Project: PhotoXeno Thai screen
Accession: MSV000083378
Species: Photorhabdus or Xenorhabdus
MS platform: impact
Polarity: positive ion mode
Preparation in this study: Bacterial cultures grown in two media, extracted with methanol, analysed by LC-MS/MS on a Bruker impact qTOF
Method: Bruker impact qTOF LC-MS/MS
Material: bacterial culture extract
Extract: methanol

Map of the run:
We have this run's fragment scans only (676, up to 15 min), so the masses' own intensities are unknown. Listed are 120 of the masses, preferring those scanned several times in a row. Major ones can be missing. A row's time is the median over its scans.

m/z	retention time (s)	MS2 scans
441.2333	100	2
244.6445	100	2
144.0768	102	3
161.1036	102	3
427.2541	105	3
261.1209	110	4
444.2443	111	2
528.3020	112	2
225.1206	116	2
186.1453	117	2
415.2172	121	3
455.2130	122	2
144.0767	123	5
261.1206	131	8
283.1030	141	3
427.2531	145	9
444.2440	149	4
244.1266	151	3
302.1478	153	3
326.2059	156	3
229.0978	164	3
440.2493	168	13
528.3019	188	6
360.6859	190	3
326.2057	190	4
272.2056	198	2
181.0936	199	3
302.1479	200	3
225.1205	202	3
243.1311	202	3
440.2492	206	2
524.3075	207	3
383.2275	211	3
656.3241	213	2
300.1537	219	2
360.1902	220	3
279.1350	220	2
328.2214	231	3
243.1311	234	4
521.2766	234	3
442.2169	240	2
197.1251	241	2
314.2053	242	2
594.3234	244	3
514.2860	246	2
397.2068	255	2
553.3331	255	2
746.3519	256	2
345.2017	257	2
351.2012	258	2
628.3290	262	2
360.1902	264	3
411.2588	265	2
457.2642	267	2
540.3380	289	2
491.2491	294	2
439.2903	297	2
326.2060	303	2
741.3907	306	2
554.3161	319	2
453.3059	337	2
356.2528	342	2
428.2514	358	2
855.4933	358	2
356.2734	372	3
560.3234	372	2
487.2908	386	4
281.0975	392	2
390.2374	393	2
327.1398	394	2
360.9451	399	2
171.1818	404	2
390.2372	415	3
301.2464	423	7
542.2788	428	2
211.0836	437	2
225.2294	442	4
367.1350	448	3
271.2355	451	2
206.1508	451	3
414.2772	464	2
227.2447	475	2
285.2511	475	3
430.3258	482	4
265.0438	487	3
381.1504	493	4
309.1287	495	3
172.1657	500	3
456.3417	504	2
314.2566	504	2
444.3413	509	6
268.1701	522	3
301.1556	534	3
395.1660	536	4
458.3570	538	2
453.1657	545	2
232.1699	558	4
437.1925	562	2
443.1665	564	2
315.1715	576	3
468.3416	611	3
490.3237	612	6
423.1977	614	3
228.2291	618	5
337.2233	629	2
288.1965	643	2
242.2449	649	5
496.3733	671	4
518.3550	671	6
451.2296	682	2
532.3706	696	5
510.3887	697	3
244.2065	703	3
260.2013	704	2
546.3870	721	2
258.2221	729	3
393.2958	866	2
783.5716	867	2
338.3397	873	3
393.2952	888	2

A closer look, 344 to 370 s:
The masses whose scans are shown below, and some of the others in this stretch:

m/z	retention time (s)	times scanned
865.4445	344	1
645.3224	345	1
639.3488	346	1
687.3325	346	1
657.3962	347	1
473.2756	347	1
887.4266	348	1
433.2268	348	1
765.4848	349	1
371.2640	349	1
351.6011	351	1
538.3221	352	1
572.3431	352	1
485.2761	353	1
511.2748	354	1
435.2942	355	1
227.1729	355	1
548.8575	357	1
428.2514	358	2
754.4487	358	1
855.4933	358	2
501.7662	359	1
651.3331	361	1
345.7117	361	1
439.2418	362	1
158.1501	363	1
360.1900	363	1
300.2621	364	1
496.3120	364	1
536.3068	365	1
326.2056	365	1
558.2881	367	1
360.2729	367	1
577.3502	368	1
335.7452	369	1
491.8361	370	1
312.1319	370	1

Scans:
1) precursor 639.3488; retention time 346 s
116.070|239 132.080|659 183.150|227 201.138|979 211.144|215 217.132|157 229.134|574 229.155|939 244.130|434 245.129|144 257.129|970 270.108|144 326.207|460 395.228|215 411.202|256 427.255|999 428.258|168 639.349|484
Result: C33H47N6O7+; most likely C33H46N6O7 as [M+H]+. No structure assigned. A better scan would help confirm this.
Peak formulas, by exact mass: 116.070: C5H10NO2+; 132.080: C9H10N+; 183.150: C10H19N2O+; 201.138: C13H17N2+; 211.144: C11H19N2O2+; 217.132: C13H17N2O+; 229.134: C14H17N2O+; 411.202: C22H27N4O4+; 639.349: precursor

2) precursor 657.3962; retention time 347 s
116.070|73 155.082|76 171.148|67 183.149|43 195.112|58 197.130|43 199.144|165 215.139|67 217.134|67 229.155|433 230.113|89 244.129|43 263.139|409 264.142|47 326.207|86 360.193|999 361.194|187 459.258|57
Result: Tentatively CC(C)C(N)C(=O)NC(C(=O)NC(C(=O)N1CCCC1C(=O)N1CCCC1C(=O)NC(Cc1ccccc1)C(=O)O)C(C)C)C(C)C or a related isomer (C34H52N6O7, [M+H]+). Class: Polypeptides. A better scan would help confirm this.
Peak formulas, by exact mass: 116.070: C5H10NO2+; 155.082: C7H11N2O2+; 171.148: C9H19N2O+; 183.149: C10H19N2O+; 195.112: C10H15N2O2+; 197.130: C15H17+; 199.144: C10H19N2O2+; 215.139: C10H19N2O3+; 217.134: C13H17N2O+; 230.113: C9H16N3O4+

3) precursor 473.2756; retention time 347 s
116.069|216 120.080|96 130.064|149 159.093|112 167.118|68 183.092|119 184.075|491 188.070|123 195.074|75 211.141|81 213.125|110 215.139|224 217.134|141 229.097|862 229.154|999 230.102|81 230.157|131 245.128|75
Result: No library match. No formula scored well. Small ions: 116.069 C5H10NO2+.

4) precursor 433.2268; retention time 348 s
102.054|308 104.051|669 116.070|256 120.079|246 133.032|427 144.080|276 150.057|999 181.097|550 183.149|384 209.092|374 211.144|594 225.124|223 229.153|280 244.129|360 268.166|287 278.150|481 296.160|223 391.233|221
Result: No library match. No formula scored well. Small ions: 116.070 C5H10NO2+, 102.054 C4H8NO2+.

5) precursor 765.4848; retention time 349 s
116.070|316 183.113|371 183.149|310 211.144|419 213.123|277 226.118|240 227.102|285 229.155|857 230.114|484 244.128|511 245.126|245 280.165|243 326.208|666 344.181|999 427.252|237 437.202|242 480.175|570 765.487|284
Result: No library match. No formula scored well. Small ions: 116.070 C5H10NO2+.

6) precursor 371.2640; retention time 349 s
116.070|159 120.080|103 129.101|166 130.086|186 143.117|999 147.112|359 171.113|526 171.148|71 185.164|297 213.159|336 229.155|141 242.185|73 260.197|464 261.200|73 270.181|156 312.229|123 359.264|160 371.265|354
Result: Best ion formula, uncertain: C23H35N2O2+. A better scan would help confirm this.
Peak formulas, by exact mass: 116.070: C5H10NO2+; 129.101: C6H13N2O+; 130.086: C6H12NO2+; 143.117: C7H15N2O+; 147.112: C6H15N2O2+; 171.113: C8H15N2O2+; 171.148: C9H19N2O+; 185.164: C10H21N2O+; 213.159: C11H21N2O2+; 260.197: C17H26NO+; 270.181: C18H24NO+; 312.229: C21H30NO+ (C2H5NO lost); 371.265: precursor

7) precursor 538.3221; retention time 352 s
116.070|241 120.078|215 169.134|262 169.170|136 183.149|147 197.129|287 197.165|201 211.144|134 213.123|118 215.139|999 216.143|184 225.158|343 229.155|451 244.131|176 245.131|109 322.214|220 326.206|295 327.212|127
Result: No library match. No formula scored well. Small ions: 169.170 C10H21N2+, 116.070 C5H10NO2+.

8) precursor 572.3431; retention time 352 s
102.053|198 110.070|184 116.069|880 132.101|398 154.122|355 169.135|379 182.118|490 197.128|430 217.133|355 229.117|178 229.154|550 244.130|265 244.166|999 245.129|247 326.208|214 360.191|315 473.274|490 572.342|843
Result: C30H46N5O6+; most likely C30H45N5O6 as [M+H]+. No structure assigned. A better scan would help confirm this.
Ranked candidates for C30H45N5O6 [M+H]+: CC(C)CC(NC(=O)C(Cc1ccccc1)NC(=O)C1CCCN1C(=O)C1CCCN1C(=O)C(N)C(C)C)C(=O)O, p=0.13; none of these, p=0.87
Peak formulas, by exact mass: 110.070: C5H8N3+; 116.069: C5H10NO2+; 132.101: C6H14NO2+; 154.122: C9H16NO+; 182.118: C10H16NO2+; 197.128: C10H17N2O2+; 217.133: C13H17N2O+; 229.117: C10H17N2O4+; 229.154: C11H21N2O3+; 360.191: C19H26N3O4+; 473.274: C25H37N4O5+ (C5H9NO lost); 572.342: precursor

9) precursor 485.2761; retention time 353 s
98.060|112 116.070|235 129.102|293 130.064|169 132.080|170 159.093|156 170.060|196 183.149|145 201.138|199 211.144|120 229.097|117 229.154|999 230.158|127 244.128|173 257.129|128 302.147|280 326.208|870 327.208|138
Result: C26H37N4O5+; most likely C26H36N4O5 as [M+H]+. No structure assigned. A better scan would help confirm this.
Peak formulas, by exact mass: 98.060: C5H8NO+; 116.070: C5H10NO2+; 129.102: C6H13N2O+; 130.064: C9H8N+; 132.080: C9H10N+; 170.060: C11H8NO+; 183.149: C10H19N2O+; 201.138: C13H17N2+; 229.097: C13H13N2O2+; 229.154: C11H21N2O3+; 244.128: C10H18N3O4+; 302.147: C16H20N3O3+

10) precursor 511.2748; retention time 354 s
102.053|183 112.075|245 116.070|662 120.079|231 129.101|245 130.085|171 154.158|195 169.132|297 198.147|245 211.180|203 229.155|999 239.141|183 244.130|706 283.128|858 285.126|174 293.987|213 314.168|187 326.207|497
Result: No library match. No formula scored well. Small ions: 154.158 C10H20N+, 116.070 C5H10NO2+, 102.053 C4H8NO2+.

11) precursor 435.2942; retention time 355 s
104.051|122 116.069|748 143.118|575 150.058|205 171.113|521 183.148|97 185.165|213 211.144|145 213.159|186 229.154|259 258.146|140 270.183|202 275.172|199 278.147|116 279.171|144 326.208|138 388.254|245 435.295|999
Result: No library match. Tentative formulas, best first: C23H39N4O4+ 0.09. Small ions: 116.069 C5H10NO2+.

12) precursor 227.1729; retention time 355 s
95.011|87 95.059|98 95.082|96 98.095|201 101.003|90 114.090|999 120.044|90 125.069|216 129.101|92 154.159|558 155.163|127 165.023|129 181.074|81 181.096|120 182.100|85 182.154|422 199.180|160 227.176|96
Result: Ion formula C12H23N2O2+; adduct and structure open. Class: Carboxylic acids and derivatives. A better scan would help confirm this.
Peak formulas, by exact mass: 95.011: C5H3O2+; 95.059: C5H7N2+; 98.095: C6H12N+; 114.090: C6H12NO+; 120.044: C7H6NO+; 125.069: C6H9N2O+; 129.101: C6H13N2O+ (C6H10O lost); 154.159: C10H20N+ (C2H3NO2 lost); 182.154: C11H20NO+ (CH3NO lost); 199.180: C11H23N2O+ (CO lost); 227.176: precursor

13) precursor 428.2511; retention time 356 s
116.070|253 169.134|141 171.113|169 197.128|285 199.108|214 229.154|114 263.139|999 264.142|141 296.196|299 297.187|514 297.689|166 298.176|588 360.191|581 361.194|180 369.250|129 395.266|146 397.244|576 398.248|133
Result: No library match. No formula scored well. Mass differences fit C5H8 to 360.191. Small ions: 116.070 C5H10NO2+.

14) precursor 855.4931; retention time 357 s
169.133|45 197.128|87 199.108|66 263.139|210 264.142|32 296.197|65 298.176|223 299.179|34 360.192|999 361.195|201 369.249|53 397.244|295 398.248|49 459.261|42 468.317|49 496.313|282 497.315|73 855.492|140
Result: Tentatively CC(C)C(NC(=O)C(NC(=O)C1CCCN1C(=O)C(N)C(C)O)C(C)C)C(=O)NC(C(=O)N1CCCC1C(=O)N1CCCC1C(=O)NC(Cc1ccccc1)C(=O)O)C(C)C or a related isomer (C43H66N8O10, [M+H]+). Class: Polypeptides.
Peak formulas, by exact mass: 169.133: C9H17N2O+; 197.128: C10H17N2O2+; 199.108: C9H15N2O3+; 855.492: precursor

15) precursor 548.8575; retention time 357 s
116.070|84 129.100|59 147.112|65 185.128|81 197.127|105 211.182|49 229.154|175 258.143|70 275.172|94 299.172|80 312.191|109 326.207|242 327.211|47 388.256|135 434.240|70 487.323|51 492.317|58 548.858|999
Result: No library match. No formula scored well. Small ions: 116.070 C5H10NO2+.

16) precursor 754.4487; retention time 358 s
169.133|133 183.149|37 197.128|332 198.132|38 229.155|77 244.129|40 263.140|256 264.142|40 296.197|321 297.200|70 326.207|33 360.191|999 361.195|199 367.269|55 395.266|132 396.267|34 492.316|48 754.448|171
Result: C39H60N7O8+; most likely C39H59N7O8 as [M+H]+. No structure assigned. Class: Polypeptides.
Ranked candidates for C39H59N7O8 [M+H]+: CC(C)C(N)C(=O)N1CCCC1C(=O)NC(C(=O)NC(C(=O)N1CCCC1C(=O)N1CCCC1C(=O)NC(Cc1ccccc1)C(=O)O)C(C)C)C(C)C (in silico), p=0.12; none of these, p=0.88
Peak formulas, by exact mass: 169.133: C9H17N2O+; 197.128: C10H17N2O2+; 754.448: precursor

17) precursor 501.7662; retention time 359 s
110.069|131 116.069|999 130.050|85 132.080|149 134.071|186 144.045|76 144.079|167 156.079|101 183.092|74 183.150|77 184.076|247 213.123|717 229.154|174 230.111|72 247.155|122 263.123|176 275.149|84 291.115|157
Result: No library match. No formula scored well. Small ions: 116.069 C5H10NO2+.

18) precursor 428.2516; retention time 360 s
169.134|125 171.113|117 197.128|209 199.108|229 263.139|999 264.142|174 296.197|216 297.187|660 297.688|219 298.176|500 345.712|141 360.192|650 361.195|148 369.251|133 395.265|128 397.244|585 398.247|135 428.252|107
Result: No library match. No formula scored well. Mass differences fit C5H8 to 360.192.

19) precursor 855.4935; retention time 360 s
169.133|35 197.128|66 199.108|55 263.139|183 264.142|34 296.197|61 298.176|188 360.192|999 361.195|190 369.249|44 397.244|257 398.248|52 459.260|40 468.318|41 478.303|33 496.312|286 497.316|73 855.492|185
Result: Tentatively CC(C)C(NC(=O)C(NC(=O)C1CCCN1C(=O)C(N)C(C)O)C(C)C)C(=O)NC(C(=O)N1CCCC1C(=O)N1CCCC1C(=O)NC(Cc1ccccc1)C(=O)O)C(C)C or a related isomer (C43H66N8O10, [M+H]+). Class: Polypeptides.
Peak formulas, by exact mass: 197.128: C10H17N2O2+; 199.108: C9H15N2O3+; 855.492: precursor

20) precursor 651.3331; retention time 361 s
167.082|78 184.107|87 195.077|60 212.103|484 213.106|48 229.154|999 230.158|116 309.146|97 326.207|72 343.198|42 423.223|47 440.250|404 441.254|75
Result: C30H47N6O10+; most likely C30H46N6O10 as [M+H]+. No structure assigned.
Peak formulas, by exact mass: 167.082: C8H11N2O2+; 184.107: C8H14N3O2+; 195.077: C9H11N2O3+; 212.103: C9H14N3O3+; 229.154: C11H21N2O3+

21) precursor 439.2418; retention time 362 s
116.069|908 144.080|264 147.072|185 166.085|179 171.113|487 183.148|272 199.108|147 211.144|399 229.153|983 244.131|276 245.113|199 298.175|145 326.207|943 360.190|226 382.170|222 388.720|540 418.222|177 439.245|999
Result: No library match. Tentative formulas, best first: C22H35N2O7+ 0.18. Small ions: 116.069 C5H10NO2+.

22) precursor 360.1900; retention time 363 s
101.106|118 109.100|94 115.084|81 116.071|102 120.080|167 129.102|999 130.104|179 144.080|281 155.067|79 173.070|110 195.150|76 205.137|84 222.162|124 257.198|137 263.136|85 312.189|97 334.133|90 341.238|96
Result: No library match. No formula scored well. Small ions: 116.071 C5H10NO2+, 115.084 C5H11N2O+, 101.106 C5H13N2+.

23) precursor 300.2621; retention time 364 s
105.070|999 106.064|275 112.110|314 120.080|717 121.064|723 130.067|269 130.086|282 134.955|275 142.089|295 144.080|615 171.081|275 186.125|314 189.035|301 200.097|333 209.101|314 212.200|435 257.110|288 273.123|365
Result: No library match. No formula scored well. Small ions: 112.110 C7H14N+.

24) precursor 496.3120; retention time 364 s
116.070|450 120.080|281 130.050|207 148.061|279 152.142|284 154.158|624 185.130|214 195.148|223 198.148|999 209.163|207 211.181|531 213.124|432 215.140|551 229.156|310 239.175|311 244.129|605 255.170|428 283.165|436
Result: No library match. No formula scored well. Small ions: 154.158 C10H20N+, 116.070 C5H10NO2+.

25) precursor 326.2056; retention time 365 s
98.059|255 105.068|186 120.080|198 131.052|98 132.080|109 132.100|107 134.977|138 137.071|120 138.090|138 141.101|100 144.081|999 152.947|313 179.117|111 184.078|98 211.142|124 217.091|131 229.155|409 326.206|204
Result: C16H28N3O4+; most likely C16H27N3O4 as [M+H]+. No structure assigned. A better scan would help confirm this.
Peak formulas, by exact mass: 98.059: C5H8NO+; 105.068: C8H9+; 132.080: C9H10N+; 132.100: C6H14NO2+; 137.071: C7H9N2O+; 138.090: C8H12NO+; 141.101: C7H13N2O+; 144.081: C10H10N+; 179.117: C10H15N2O+; 211.142: C11H19N2O2+; 326.206: precursor

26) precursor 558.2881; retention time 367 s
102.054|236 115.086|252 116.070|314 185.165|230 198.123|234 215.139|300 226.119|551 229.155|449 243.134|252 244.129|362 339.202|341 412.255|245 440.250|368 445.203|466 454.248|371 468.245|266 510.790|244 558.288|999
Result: C26H41N5NaO7+; most likely C26H41N5O7 as [M+Na]+. No structure assigned. Another ion of the same compound would help confirm this.
Peak formulas, by exact mass: 102.054: C4H8NO2+; 115.086: C5H11N2O+; 116.070: C5H10NO2+; 185.165: C10H21N2O+; 558.288: precursor

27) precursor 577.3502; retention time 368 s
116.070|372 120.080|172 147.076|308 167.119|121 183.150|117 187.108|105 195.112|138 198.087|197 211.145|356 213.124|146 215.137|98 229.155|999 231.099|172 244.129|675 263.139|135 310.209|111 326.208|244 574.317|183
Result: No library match. No formula scored well. Small ions: 116.070 C5H10NO2+.

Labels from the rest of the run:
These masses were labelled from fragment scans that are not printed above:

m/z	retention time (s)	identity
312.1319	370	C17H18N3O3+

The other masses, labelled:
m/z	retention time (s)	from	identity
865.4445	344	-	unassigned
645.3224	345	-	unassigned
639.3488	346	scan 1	probably C33H46N6O7 [M+H]+
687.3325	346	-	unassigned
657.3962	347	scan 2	tentatively CC(C)C(N)C(=O)NC(C(=O)NC(C(=O)N1CCCC1C(=O)N1CCCC1C(=O)NC(Cc1ccccc1)C(=O)O)C(C)C)C(C)C or an isomer, C34H52N6O7 [M+H]+
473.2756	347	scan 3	unassigned
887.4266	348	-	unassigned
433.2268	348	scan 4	unassigned
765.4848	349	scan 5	unassigned
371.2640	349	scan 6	tentatively C23H35N2O2+
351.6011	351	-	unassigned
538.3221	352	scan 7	unassigned
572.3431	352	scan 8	probably C30H45N5O6 [M+H]+
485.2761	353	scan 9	probably C26H36N4O5 [M+H]+
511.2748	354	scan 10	unassigned
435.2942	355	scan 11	unassigned
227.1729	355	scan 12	probably C12H23N2O2+
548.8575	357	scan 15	unassigned
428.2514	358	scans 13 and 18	unassigned
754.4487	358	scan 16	probably C39H59N7O8 [M+H]+
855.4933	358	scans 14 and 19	tentatively CC(C)C(NC(=O)C(NC(=O)C1CCCN1C(=O)C(N)C(C)O)C(C)C)C(=O)NC(C(=O)N1CCCC1C(=O)N1CCCC1C(=O)NC(Cc1ccccc1)C(=O)O)C(C)C or an isomer, C43H66N8O10 [M+H]+
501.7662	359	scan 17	unassigned
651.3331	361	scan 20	probably C30H46N6O10 [M+H]+
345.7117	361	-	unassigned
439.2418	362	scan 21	unassigned
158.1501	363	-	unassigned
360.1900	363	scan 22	unassigned
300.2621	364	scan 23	unassigned
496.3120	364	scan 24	unassigned
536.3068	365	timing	probably [M+H]+ of the molecule that gives 558.2881 (C26H41N5O7)
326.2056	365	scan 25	probably C16H27N3O4 [M+H]+
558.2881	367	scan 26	probably C26H41N5O7 [M+Na]+
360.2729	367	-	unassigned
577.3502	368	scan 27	unassigned
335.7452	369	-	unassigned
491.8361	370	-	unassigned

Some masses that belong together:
- At 367 s, 2 masses probably come from one molecule, C26H41N5O7: 558.2881 [M+Na]+ and 536.3068 [M+H]+.